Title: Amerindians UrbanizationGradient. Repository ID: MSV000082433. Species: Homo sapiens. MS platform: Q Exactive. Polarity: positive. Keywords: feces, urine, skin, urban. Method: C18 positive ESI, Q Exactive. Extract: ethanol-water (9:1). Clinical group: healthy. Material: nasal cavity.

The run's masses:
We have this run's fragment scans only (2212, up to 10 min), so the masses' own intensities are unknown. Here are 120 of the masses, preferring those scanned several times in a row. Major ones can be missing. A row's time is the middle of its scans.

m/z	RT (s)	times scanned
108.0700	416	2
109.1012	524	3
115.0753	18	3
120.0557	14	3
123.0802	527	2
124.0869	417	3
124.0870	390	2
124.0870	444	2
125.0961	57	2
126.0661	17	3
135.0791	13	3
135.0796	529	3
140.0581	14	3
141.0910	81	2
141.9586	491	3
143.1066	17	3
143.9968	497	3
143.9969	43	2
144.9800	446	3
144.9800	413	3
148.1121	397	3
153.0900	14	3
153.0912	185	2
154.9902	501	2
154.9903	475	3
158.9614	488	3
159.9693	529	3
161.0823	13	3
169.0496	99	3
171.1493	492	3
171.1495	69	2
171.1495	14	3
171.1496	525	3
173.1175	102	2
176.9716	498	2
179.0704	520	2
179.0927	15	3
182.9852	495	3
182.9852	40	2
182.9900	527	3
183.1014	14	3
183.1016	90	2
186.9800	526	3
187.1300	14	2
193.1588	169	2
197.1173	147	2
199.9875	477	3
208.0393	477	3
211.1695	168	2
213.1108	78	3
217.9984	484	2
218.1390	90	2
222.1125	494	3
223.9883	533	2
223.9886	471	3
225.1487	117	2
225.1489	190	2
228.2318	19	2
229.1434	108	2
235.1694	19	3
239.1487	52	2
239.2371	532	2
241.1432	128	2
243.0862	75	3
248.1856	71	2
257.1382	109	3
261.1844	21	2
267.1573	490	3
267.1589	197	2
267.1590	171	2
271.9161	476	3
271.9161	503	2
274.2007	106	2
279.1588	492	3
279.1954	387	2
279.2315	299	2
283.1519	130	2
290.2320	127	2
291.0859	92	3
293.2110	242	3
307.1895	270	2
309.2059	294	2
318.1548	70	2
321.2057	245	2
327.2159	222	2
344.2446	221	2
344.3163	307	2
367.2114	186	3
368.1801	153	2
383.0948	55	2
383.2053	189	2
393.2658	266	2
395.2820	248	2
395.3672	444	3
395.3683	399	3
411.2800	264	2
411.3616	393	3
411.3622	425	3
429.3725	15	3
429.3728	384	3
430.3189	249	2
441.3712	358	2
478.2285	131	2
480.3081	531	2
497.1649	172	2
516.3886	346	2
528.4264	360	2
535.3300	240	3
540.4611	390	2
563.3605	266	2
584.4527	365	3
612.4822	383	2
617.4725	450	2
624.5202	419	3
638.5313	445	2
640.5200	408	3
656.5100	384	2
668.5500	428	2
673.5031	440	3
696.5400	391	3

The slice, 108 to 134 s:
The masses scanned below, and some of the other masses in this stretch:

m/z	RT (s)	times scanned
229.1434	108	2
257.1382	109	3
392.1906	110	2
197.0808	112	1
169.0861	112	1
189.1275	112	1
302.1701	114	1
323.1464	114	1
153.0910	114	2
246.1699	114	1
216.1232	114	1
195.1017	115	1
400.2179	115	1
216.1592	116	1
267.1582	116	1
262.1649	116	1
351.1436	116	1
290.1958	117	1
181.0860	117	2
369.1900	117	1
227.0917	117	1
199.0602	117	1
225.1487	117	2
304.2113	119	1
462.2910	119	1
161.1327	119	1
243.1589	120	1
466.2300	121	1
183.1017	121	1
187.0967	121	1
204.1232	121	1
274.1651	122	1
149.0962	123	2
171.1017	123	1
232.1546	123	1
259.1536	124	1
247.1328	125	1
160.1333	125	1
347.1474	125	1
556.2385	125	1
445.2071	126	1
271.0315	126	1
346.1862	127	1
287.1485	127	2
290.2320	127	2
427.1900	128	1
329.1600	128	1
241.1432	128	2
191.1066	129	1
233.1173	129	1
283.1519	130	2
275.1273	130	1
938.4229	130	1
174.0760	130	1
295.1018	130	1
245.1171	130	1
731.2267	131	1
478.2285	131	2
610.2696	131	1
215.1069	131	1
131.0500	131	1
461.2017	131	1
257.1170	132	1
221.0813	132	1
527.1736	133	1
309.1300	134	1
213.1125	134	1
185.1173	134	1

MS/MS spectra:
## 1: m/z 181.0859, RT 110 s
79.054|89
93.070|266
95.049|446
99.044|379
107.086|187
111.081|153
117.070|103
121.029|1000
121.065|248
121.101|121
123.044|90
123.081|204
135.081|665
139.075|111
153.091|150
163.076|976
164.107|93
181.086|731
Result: The ion is C10H13O3+. (p = 1.00).
Peak assignments:
79.054 C6H7+
93.070 C7H9+
95.049 C6H7O+
99.044 C5H7O2+
107.086 C8H11+
111.081 C7H11O+
117.070 C9H9+
121.029 C7H5O2+
121.065 C8H9O+
123.044 C7H7O2+
135.081 C9H11O+
139.075 C8H11O2+
153.091 C9H13O2+
163.076 C10H11O2+
181.086 C10H13O3+ precursor

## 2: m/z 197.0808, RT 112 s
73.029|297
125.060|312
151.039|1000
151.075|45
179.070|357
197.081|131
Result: The ion is C10H13O4+. (p = 1.00). Class: Organooxygen compounds.
Peak assignments:
73.029 C3H5O2+
125.060 C7H9O2+
151.039 C8H7O3+
151.075 C9H11O2+
179.070 C10H11O3+
197.081 C10H13O4+ precursor

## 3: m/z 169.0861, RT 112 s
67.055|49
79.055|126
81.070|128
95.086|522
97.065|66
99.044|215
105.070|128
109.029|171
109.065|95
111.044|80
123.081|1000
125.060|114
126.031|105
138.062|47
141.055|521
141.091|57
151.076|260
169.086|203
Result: The ion is C9H13O3+. (p = 1.00).
Peak assignments:
67.055 C5H7+
79.055 C6H7+
81.070 C6H9+
95.086 C7H11+
97.065 C6H9O+
99.044 C5H7O2+
105.070 C8H9+
109.029 C6H5O2+
109.065 C7H9O+
111.044 C6H7O2+
125.060 C7H9O2+
126.031 C6H6O3+•
141.055 C7H9O3+
141.091 C8H13O2+
151.076 C9H11O2+
169.086 C9H13O3+ precursor

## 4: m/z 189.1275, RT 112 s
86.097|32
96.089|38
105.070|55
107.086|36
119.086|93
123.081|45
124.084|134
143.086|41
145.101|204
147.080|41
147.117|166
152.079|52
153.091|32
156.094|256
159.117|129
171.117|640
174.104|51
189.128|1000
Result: The ion is C13H17O+. (p = 0.99).
Peak assignments:
105.070 C8H9+
107.086 C8H11+
119.086 C9H11+
143.086 C11H11+
145.101 C11H13+
147.080 C10H11O+
147.117 C11H15+
156.094 C12H12+•
159.117 C12H15+
171.117 C13H15+
189.128 C13H17O+ precursor

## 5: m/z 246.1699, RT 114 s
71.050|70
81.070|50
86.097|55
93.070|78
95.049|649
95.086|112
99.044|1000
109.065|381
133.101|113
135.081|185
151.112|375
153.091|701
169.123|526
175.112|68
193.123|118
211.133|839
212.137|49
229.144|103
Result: The ion is C12H24NO4+. (p = 1.00).
Peak assignments:
71.050 C4H7O+
81.070 C6H9+
93.070 C7H9+
95.049 C6H7O+
95.086 C7H11+
99.044 C5H7O2+
109.065 C7H9O+
135.081 C9H11O+
151.112 C10H15O+
153.091 C9H13O2+
169.123 C10H17O2+
175.112 C12H15O+
193.123 C12H17O2+
211.133 C12H19O3+
229.144 C12H21O4+

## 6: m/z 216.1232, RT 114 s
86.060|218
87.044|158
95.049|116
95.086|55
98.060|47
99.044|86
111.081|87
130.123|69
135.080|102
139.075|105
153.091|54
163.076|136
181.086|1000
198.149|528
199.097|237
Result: The ion is C10H18NO4+. (p = 1.00).
Peak assignments:
87.044 C4H7O2+
95.049 C6H7O+
95.086 C7H11+
99.044 C5H7O2+
111.081 C7H11O+
135.080 C9H11O+
139.075 C8H11O2+
153.091 C9H13O2+
163.076 C10H11O2+
181.086 C10H13O3+
199.097 C10H15O4+

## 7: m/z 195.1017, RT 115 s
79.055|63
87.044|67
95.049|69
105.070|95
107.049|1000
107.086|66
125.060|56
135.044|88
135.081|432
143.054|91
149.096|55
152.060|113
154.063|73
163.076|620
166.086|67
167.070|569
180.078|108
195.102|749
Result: The ion is C11H15O3+. (p = 1.00).
Peak assignments:
79.055 C6H7+
87.044 C4H7O2+
95.049 C6H7O+
105.070 C8H9+
107.049 C7H7O+
107.086 C8H11+
125.060 C7H9O2+
135.044 C8H7O2+
135.081 C9H11O+
149.096 C10H13O+
163.076 C10H11O2+
167.070 C9H11O3+
180.078 C10H12O3+•
195.102 C11H15O3+ precursor

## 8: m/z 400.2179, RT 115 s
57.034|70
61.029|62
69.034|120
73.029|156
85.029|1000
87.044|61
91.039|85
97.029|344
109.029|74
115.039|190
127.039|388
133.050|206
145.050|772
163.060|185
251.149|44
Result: C16H34NO10+; most likely C16H30O10 as [M+NH4]+. No structure assigned. (p = 0.99). Class: Fatty Acyls.
Peak assignments:
57.034 C3H5O+
61.029 C2H5O2+
69.034 C4H5O+
73.029 C3H5O2+
85.029 C4H5O2+
87.044 C4H7O2+
91.039 C3H7O3+
97.029 C5H5O2+
109.029 C6H5O2+
115.039 C5H7O3+
127.039 C6H7O3+
133.050 C5H9O4+
145.050 C6H9O4+
163.060 C6H11O5+
251.149 C11H23O6+
Candidates for C16H30O10 [M+NH4]+, with the chance of each:
CC(C)CCOC1OC(COC2OCC(O)C(O)C2O)C(O)C(O)C1O, p=10%
CCCCCOC1OC(COC2OCC(O)C(O)C2O)C(O)C(O)C1O (in silico), p=8%
none of these, p=82%

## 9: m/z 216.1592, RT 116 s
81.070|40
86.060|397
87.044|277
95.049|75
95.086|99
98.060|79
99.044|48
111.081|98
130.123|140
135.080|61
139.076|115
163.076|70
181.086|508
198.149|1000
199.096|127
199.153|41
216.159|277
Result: C11H22NO3+; most likely C11H21NO3 as [M+H]+. No structure assigned. (p = 0.94).
Peak assignments:
81.070 C6H9+
86.060 C4H8NO+
87.044 C4H7O2+
95.049 C6H7O+
95.086 C7H11+
98.060 C5H8NO+
99.044 C5H7O2+
111.081 C7H11O+
130.123 C7H16NO+
135.080 C9H11O+
139.076 C8H11O2+
198.149 C11H20NO2+
216.159 C11H22NO3+ precursor

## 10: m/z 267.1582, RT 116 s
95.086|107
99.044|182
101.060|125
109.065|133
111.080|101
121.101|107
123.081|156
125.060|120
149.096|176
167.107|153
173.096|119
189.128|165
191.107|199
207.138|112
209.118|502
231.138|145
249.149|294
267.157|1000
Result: The ion is C15H23O4+. (p = 1.00).
Peak assignments:
95.086 C7H11+
99.044 C5H7O2+
101.060 C5H9O2+
109.065 C7H9O+
111.080 C7H11O+
125.060 C7H9O2+
149.096 C10H13O+
167.107 C10H15O2+
173.096 C12H13O+
189.128 C13H17O+
191.107 C12H15O2+
207.138 C13H19O2+
209.118 C12H17O3+
231.138 C15H19O2+
249.149 C15H21O3+
267.157 C15H23O4+ precursor

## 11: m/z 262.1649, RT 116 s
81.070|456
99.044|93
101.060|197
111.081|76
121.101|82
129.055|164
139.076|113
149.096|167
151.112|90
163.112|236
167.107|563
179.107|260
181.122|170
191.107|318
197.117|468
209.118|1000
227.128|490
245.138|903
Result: C12H24NO5+; most likely C12H20O5 as [M+NH4]+. No structure assigned. (p = 1.00).
Peak assignments:
81.070 C6H9+
99.044 C5H7O2+
101.060 C5H9O2+
111.081 C7H11O+
129.055 C6H9O3+
139.076 C8H11O2+
149.096 C10H13O+
151.112 C10H15O+
163.112 C11H15O+
167.107 C10H15O2+
179.107 C11H15O2+
181.122 C11H17O2+
191.107 C12H15O2+
197.117 C11H17O3+
209.118 C12H17O3+
227.128 C12H19O4+
245.138 C12H21O5+

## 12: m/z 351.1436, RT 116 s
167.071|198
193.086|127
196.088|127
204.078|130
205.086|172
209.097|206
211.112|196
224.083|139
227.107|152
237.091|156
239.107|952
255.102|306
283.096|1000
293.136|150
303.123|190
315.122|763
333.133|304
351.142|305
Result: Formula only (level 4): C18H22O7, [M+H]+.
Peak assignments:
167.071 C9H11O3+
193.086 C11H13O3+
196.088 C14H12O+•
204.078 C12H12O3+•
205.086 C12H13O3+
209.097 C15H13O+
211.112 C15H15O+
224.083 C15H12O2+•
227.107 C15H15O2+
237.091 C16H13O2+
239.107 C16H15O2+
255.102 C16H15O3+
283.096 C17H15O4+
303.123 C17H19O5+
315.122 C18H19O5+
333.133 C18H21O6+
351.142 C18H23O7+ precursor

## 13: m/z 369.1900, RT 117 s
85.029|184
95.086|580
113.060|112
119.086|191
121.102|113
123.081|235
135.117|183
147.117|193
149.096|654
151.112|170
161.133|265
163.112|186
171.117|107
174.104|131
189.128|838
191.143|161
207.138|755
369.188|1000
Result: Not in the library, but it fragments like a known compound (CC1=C(CCC(C)OC2OC(CO)C(O)C(O)C2O)C(C)(C)CC(=O)C1) offset by -4.0313 = -H4. Likely C19H28O7, observed as [M+H]+. Treat the relationship as a lead only.
Peak assignments:
85.029 C4H5O2+
95.086 C7H11+
119.086 C9H11+
135.117 C10H15+
147.117 C11H15+
149.096 C10H13O+
151.112 C10H15O+
161.133 C12H17+
171.117 C13H15+
189.128 C13H17O+
207.138 C13H19O2+
369.188 C19H29O7+ precursor

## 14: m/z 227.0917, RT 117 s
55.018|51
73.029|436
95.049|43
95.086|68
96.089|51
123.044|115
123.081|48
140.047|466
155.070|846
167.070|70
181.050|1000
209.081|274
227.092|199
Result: C11H15O5+; most likely C11H14O5 as [M+H]+. No structure assigned. (p = 0.99). Class: Organooxygen compounds.
Peak assignments:
55.018 C3H3O+
73.029 C3H5O2+
95.049 C6H7O+
95.086 C7H11+
123.044 C7H7O2+
140.047 C7H8O3+•
155.070 C8H11O3+
167.070 C9H11O3+
181.050 C9H9O4+
209.081 C11H13O4+
227.092 C11H15O5+ precursor
Candidates for C11H14O5 [M+H]+, with the chance of each:
COc1cc(C(=O)CCO)cc(OC)c1O, p=44%
COc1cc(C(=O)CCO)cc(CO)c1O, p=3%
none of these, p=53%

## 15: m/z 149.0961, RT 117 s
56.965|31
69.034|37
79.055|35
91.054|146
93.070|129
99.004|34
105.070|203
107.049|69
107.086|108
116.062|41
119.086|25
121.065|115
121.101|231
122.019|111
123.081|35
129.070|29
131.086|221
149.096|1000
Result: The ion is C10H13O+. (p = 1.00).
Peak assignments:
69.034 C4H5O+
79.055 C6H7+
91.054 C7H7+
93.070 C7H9+
105.070 C8H9+
107.049 C7H7O+
107.086 C8H11+
116.062 C9H8+•
119.086 C9H11+
121.065 C8H9O+
131.086 C10H11+
149.096 C10H13O+ precursor

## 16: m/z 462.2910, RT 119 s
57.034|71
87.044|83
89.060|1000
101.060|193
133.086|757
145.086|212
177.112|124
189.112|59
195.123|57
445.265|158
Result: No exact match. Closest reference: undecaethylene glycol, OCCOCCOCCOCCOCCOCCOCCOCCOCCOCCOCCO ([M+NH4]+ 520.3328), shifted by -58.0419 (-C3H6O). Ion C19H44NO11+, neutral C19H40O11. Treat the relationship as a lead only.
Peak assignments:
87.044 C4H7O2+
89.060 C4H9O2+
177.112 C8H17O4+
445.265 C19H41O11+

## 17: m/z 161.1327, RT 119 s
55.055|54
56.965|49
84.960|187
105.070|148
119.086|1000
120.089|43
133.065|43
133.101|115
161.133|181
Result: The ion is C12H17+. This scan alone may not settle the call. (p = 0.96).
Peak assignments:
55.055 C4H7+
105.070 C8H9+
119.086 C9H11+
161.133 C12H17+ precursor

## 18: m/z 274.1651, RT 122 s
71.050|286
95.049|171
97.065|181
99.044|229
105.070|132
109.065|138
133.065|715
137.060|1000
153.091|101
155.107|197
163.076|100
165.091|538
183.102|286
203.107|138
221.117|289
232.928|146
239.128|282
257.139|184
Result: The ion is C13H24NO5+. (p = 0.98).
Peak assignments:
71.050 C4H7O+
95.049 C6H7O+
97.065 C6H9O+
99.044 C5H7O2+
105.070 C8H9+
109.065 C7H9O+
133.065 C9H9O+
137.060 C8H9O2+
153.091 C9H13O2+
155.107 C9H15O2+
163.076 C10H11O2+
165.091 C10H13O2+
183.102 C10H15O3+
203.107 C13H15O2+
221.117 C13H17O3+
239.128 C13H19O4+
257.139 C13H21O5+

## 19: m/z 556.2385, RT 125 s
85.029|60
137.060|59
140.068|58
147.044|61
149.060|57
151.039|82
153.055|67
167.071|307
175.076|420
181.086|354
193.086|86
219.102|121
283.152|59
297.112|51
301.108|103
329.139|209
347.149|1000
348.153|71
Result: C26H38NO12+; most likely C26H34O12 as [M+NH4]+. No structure assigned. (p = 0.98). Class: 2-arylbenzofuran flavonoids.
Peak assignments:
85.029 C4H5O2+
137.060 C8H9O2+
147.044 C9H7O2+
149.060 C9H9O2+
151.039 C8H7O3+
153.055 C8H9O3+
167.071 C9H11O3+
175.076 C11H11O2+
181.086 C10H13O3+
193.086 C11H13O3+
219.102 C13H15O3+
297.112 C18H17O4+
301.108 C17H17O5+
329.139 C19H21O5+
347.149 C19H23O6+

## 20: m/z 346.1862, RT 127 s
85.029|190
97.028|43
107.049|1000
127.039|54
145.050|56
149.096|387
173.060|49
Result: Likely Rhododendrin, CC(CCc1ccc(O)cc1)OC1OC(CO)C(O)C(O)C1O or a close isomer (C16H24O7, [M+NH4]+). (p = 0.70). Class: Fatty Acyls.
Peak assignments:
85.029 C4H5O2+
97.028 C5H5O2+
107.049 C7H7O+
127.039 C6H7O3+
145.050 C6H9O4+
149.096 C10H13O+
173.060 C11H9O2+

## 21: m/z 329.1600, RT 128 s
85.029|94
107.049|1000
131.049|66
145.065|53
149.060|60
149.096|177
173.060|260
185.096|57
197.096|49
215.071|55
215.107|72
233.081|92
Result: Elutes with scan 20, and the two masses fit one molecule, C16H24O7, as [M+NH4]+ there and [M+H]+ here. That would make the ion C16H25O7+.
Peak assignments:
85.029 C4H5O2+
107.049 C7H7O+
131.049 C9H7O+
145.065 C10H9O+
149.060 C9H9O2+
149.096 C10H13O+
173.060 C11H9O2+
185.096 C13H13O+
197.096 C14H13O+
215.071 C13H11O3+
215.107 C14H15O2+
233.081 C13H13O4+
Candidates for C16H24O7 [M+H]+, with the chance of each:
Rhododendrin, CC(CCc1ccc(O)cc1)OC1OC(CO)C(O)C(O)C1O, p=47%
CC(O)CCc1ccc(OC2OC(CO)C(O)C(O)C2O)cc1, p=10%
none of these, p=43%

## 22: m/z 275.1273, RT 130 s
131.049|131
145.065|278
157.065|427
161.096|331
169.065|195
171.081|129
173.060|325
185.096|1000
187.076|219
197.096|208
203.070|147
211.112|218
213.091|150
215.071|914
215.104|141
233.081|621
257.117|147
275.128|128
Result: The ion is C16H19O4+. (p = 0.99).
Peak assignments:
131.049 C9H7O+
145.065 C10H9O+
157.065 C11H9O+
161.096 C11H13O+
169.065 C12H9O+
171.081 C12H11O+
173.060 C11H9O2+
185.096 C13H13O+
187.076 C12H11O2+
197.096 C14H13O+
203.070 C12H11O3+
211.112 C15H15O+
213.091 C14H13O2+
215.071 C13H11O3+
233.081 C13H13O4+
257.117 C16H17O3+
275.128 C16H19O4+ precursor

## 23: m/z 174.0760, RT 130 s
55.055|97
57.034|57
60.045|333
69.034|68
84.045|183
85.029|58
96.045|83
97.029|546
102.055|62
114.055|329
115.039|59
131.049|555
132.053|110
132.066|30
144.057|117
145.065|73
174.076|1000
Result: The ion is C7H12NO4+. (p = 1.00).
Peak assignments:
55.055 C4H7+
57.034 C3H5O+
60.045 C2H6NO+
69.034 C4H5O+
84.045 C4H6NO+
85.029 C4H5O2+
96.045 C5H6NO+
97.029 C5H5O2+
102.055 C4H8NO2+
114.055 C5H8NO2+
115.039 C5H7O3+
132.066 C5H10NO3+
174.076 C7H12NO4+ precursor

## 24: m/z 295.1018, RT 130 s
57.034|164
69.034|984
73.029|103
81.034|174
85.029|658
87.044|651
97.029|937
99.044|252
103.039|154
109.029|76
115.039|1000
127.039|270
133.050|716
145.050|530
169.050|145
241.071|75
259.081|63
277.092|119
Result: The ion is C11H19O9+. (p = 1.00).
Peak assignments:
57.034 C3H5O+
69.034 C4H5O+
73.029 C3H5O2+
81.034 C5H5O+
85.029 C4H5O2+
87.044 C4H7O2+
97.029 C5H5O2+
99.044 C5H7O2+
103.039 C4H7O3+
109.029 C6H5O2+
115.039 C5H7O3+
127.039 C6H7O3+
133.050 C5H9O4+
145.050 C6H9O4+
169.050 C8H9O4+
241.071 C11H13O6+
259.081 C11H15O7+
277.092 C11H17O8+

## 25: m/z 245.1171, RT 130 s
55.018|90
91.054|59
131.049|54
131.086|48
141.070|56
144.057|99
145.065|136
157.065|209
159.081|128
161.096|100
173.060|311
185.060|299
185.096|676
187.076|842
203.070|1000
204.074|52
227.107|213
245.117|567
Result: The ion is C15H17O3+. (p = 1.00).
Peak assignments:
55.018 C3H3O+
91.054 C7H7+
131.049 C9H7O+
131.086 C10H11+
141.070 C11H9+
145.065 C10H9O+
157.065 C11H9O+
159.081 C11H11O+
161.096 C11H13O+
173.060 C11H9O2+
185.060 C12H9O2+
185.096 C13H13O+
187.076 C12H11O2+
203.070 C12H11O3+
227.107 C15H15O2+
245.117 C15H17O3+ precursor

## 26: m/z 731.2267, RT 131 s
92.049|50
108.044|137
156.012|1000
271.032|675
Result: C26H43N4O18S+ fits the precursor's mass; [M+H]+ of C26H42N4O18S. Structure not assigned.
Peak assignments:
92.049 C6H6N+
108.044 C6H6NO+
156.012 C6H6NO2S+

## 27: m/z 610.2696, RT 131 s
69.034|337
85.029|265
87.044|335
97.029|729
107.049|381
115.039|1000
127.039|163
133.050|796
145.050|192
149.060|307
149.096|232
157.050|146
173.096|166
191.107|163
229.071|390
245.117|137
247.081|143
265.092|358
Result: C26H44NO15+; most likely C26H40O15 as [M+NH4]+. No structure assigned. (p = 0.99).
Peak assignments:
69.034 C4H5O+
85.029 C4H5O2+
87.044 C4H7O2+
97.029 C5H5O2+
107.049 C7H7O+
115.039 C5H7O3+
127.039 C6H7O3+
133.050 C5H9O4+
145.050 C6H9O4+
149.060 C9H9O2+
149.096 C10H13O+
157.050 C7H9O4+
173.096 C12H13O+
191.107 C12H15O2+
229.071 C10H13O6+
245.117 C15H17O3+
247.081 C10H15O7+
265.092 C10H17O8+

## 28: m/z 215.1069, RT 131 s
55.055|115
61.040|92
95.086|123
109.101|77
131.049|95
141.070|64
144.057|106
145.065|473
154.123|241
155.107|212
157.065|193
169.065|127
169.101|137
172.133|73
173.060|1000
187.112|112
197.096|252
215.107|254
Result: The ion is C14H15O2+. (p = 0.99).
Peak assignments:
55.055 C4H7+
95.086 C7H11+
131.049 C9H7O+
141.070 C11H9+
144.057 C10H8O+•
145.065 C10H9O+
157.065 C11H9O+
169.065 C12H9O+
169.101 C13H13+
173.060 C11H9O2+
187.112 C13H15O+
197.096 C14H13O+
215.107 C14H15O2+ precursor

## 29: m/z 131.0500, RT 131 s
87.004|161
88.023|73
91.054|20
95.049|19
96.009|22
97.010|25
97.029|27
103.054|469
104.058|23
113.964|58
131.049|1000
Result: The ion is C9H7O+. (p = 0.99).
Peak assignments:
103.054 C8H7+
131.049 C9H7O+ precursor
Candidates for C9H8O2 [M+H-H2O]+, with the chance of each:
Cinnamic acid, O=C(O)C=Cc1ccccc1, p=36%
none of these, p=64%

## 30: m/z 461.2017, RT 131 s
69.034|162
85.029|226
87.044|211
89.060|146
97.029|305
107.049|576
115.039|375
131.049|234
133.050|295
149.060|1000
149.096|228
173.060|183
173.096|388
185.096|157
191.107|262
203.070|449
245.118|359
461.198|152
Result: [M+H]+ of C21H32O11; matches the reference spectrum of CC(CCc1ccc(O)cc1)OC1OC(COC2OCC(O)(CO)C2O)C(O)C(O)C1O. A positional isomer or stereoisomer could give the same spectrum. Class: Lipids and lipid-like molecules / Fatty Acyls.
Peak assignments:
69.034 C4H5O+
85.029 C4H5O2+
87.044 C4H7O2+
89.060 C4H9O2+
97.029 C5H5O2+
107.049 C7H7O+
115.039 C5H7O3+
131.049 C9H7O+
133.050 C5H9O4+
149.060 C9H9O2+
149.096 C10H13O+
173.060 C11H9O2+
173.096 C12H13O+
185.096 C13H13O+
191.107 C12H15O2+
203.070 C12H11O3+
245.118 C15H17O3+
461.198 C21H33O11+ precursor

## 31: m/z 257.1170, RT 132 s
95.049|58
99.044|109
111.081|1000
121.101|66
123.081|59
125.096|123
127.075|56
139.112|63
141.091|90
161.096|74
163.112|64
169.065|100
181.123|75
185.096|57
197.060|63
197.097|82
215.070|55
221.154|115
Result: The ion is C16H17O3+. (p = 0.92).
Peak assignments:
95.049 C6H7O+
99.044 C5H7O2+
111.081 C7H11O+
127.075 C7H11O2+
141.091 C8H13O2+
161.096 C11H13O+
169.065 C12H9O+
185.096 C13H13O+
197.060 C13H9O2+
197.097 C14H13O+
215.070 C13H11O3+

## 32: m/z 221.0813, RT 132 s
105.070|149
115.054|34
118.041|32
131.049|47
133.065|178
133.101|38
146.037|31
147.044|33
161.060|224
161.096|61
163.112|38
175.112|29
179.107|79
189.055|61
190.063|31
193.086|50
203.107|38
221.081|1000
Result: The ion is C12H13O4+. (p = 1.00).
Peak assignments:
105.070 C8H9+
115.054 C9H7+
118.041 C8H6O+•
131.049 C9H7O+
133.065 C9H9O+
146.037 C9H6O2+•
147.044 C9H7O2+
161.060 C10H9O2+
189.055 C11H9O3+
190.063 C11H10O3+•
193.086 C11H13O3+
221.081 C12H13O4+ precursor

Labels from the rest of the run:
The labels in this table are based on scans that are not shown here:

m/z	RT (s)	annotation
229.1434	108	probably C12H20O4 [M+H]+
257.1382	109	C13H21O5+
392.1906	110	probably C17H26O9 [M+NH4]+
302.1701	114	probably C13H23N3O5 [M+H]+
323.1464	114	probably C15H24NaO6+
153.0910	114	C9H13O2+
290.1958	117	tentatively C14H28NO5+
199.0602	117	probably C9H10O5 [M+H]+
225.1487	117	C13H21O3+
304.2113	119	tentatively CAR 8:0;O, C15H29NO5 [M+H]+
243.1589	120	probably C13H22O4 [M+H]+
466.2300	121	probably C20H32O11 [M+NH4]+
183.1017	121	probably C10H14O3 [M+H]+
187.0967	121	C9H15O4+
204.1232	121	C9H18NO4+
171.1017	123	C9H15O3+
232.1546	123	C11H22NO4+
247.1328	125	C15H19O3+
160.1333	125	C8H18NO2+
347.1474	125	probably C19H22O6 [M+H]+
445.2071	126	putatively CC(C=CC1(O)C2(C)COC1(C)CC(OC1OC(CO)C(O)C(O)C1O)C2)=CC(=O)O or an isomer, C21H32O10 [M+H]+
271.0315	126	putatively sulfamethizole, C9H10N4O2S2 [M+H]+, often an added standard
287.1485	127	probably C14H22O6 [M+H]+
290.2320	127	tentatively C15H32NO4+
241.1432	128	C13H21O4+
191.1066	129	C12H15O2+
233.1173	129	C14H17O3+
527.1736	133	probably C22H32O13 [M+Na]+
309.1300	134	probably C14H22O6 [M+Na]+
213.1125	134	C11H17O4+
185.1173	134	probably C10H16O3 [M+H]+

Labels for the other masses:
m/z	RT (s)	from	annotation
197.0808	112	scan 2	C10H13O4+
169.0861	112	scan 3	C9H13O3+
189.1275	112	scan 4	C13H17O+
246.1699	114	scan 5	C12H24NO4+
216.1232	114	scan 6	C10H18NO4+
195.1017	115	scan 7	C11H15O3+
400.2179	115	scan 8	probably C16H30O10 [M+NH4]+
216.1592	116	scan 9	probably C11H21NO3 [M+H]+
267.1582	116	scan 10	C15H23O4+
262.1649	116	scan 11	probably C12H20O5 [M+NH4]+
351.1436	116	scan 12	probably C18H22O7 [M+H]+
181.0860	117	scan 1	C10H13O3+
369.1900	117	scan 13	probably C19H28O7 [M+H]+
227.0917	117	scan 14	probably C11H14O5 [M+H]+
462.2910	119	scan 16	probably C19H40O11 [M+NH4]+
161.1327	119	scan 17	probably C12H17+
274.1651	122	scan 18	C13H24NO5+
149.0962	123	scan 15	C10H13O+
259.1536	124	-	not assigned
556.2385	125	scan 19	probably C26H34O12 [M+NH4]+
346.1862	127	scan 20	likely Rhododendrin or an isomer, C16H24O7 [M+NH4]+
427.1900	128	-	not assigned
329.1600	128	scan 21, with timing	probably [M+H]+ of the molecule that gives 346.1862 (likely Rhododendrin or an isomer)
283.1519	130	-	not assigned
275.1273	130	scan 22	C16H19O4+
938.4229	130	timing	probably [2M+NH4]+ of the molecule that gives 461.2017 (C21H32O11)
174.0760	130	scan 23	C7H12NO4+
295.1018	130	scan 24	C11H19O9+
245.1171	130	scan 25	C15H17O3+
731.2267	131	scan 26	probably C26H42N4O18S [M+H]+
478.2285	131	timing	probably [M+NH4]+ of the molecule that gives 461.2017 (C21H32O11)
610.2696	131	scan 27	probably C26H40O15 [M+NH4]+
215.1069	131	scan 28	C14H15O2+
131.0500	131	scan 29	C9H7O+
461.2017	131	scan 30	putatively CC(CCc1ccc(O)cc1)OC1OC(COC2OCC(O)(CO)C2O)C(O)C(O)C1O or an isomer, C21H32O11 [M+H]+
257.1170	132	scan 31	C16H17O3+
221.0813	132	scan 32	C12H13O4+

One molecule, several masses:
- At 127 s, 2 masses probably come from one molecule, likely Rhododendrin or an isomer (C16H24O7): 346.1862 [M+NH4]+ and 329.1600 [M+H]+.
- At 131 s, 3 masses probably come from one molecule, putatively CC(CCc1ccc(O)cc1)OC1OC(COC2OCC(O)(CO)C2O)C(O)C(O)C1O or an isomer (C21H32O11): 461.2017 [M+H]+, 478.2285 [M+NH4]+ and 938.4229 [2M+NH4]+.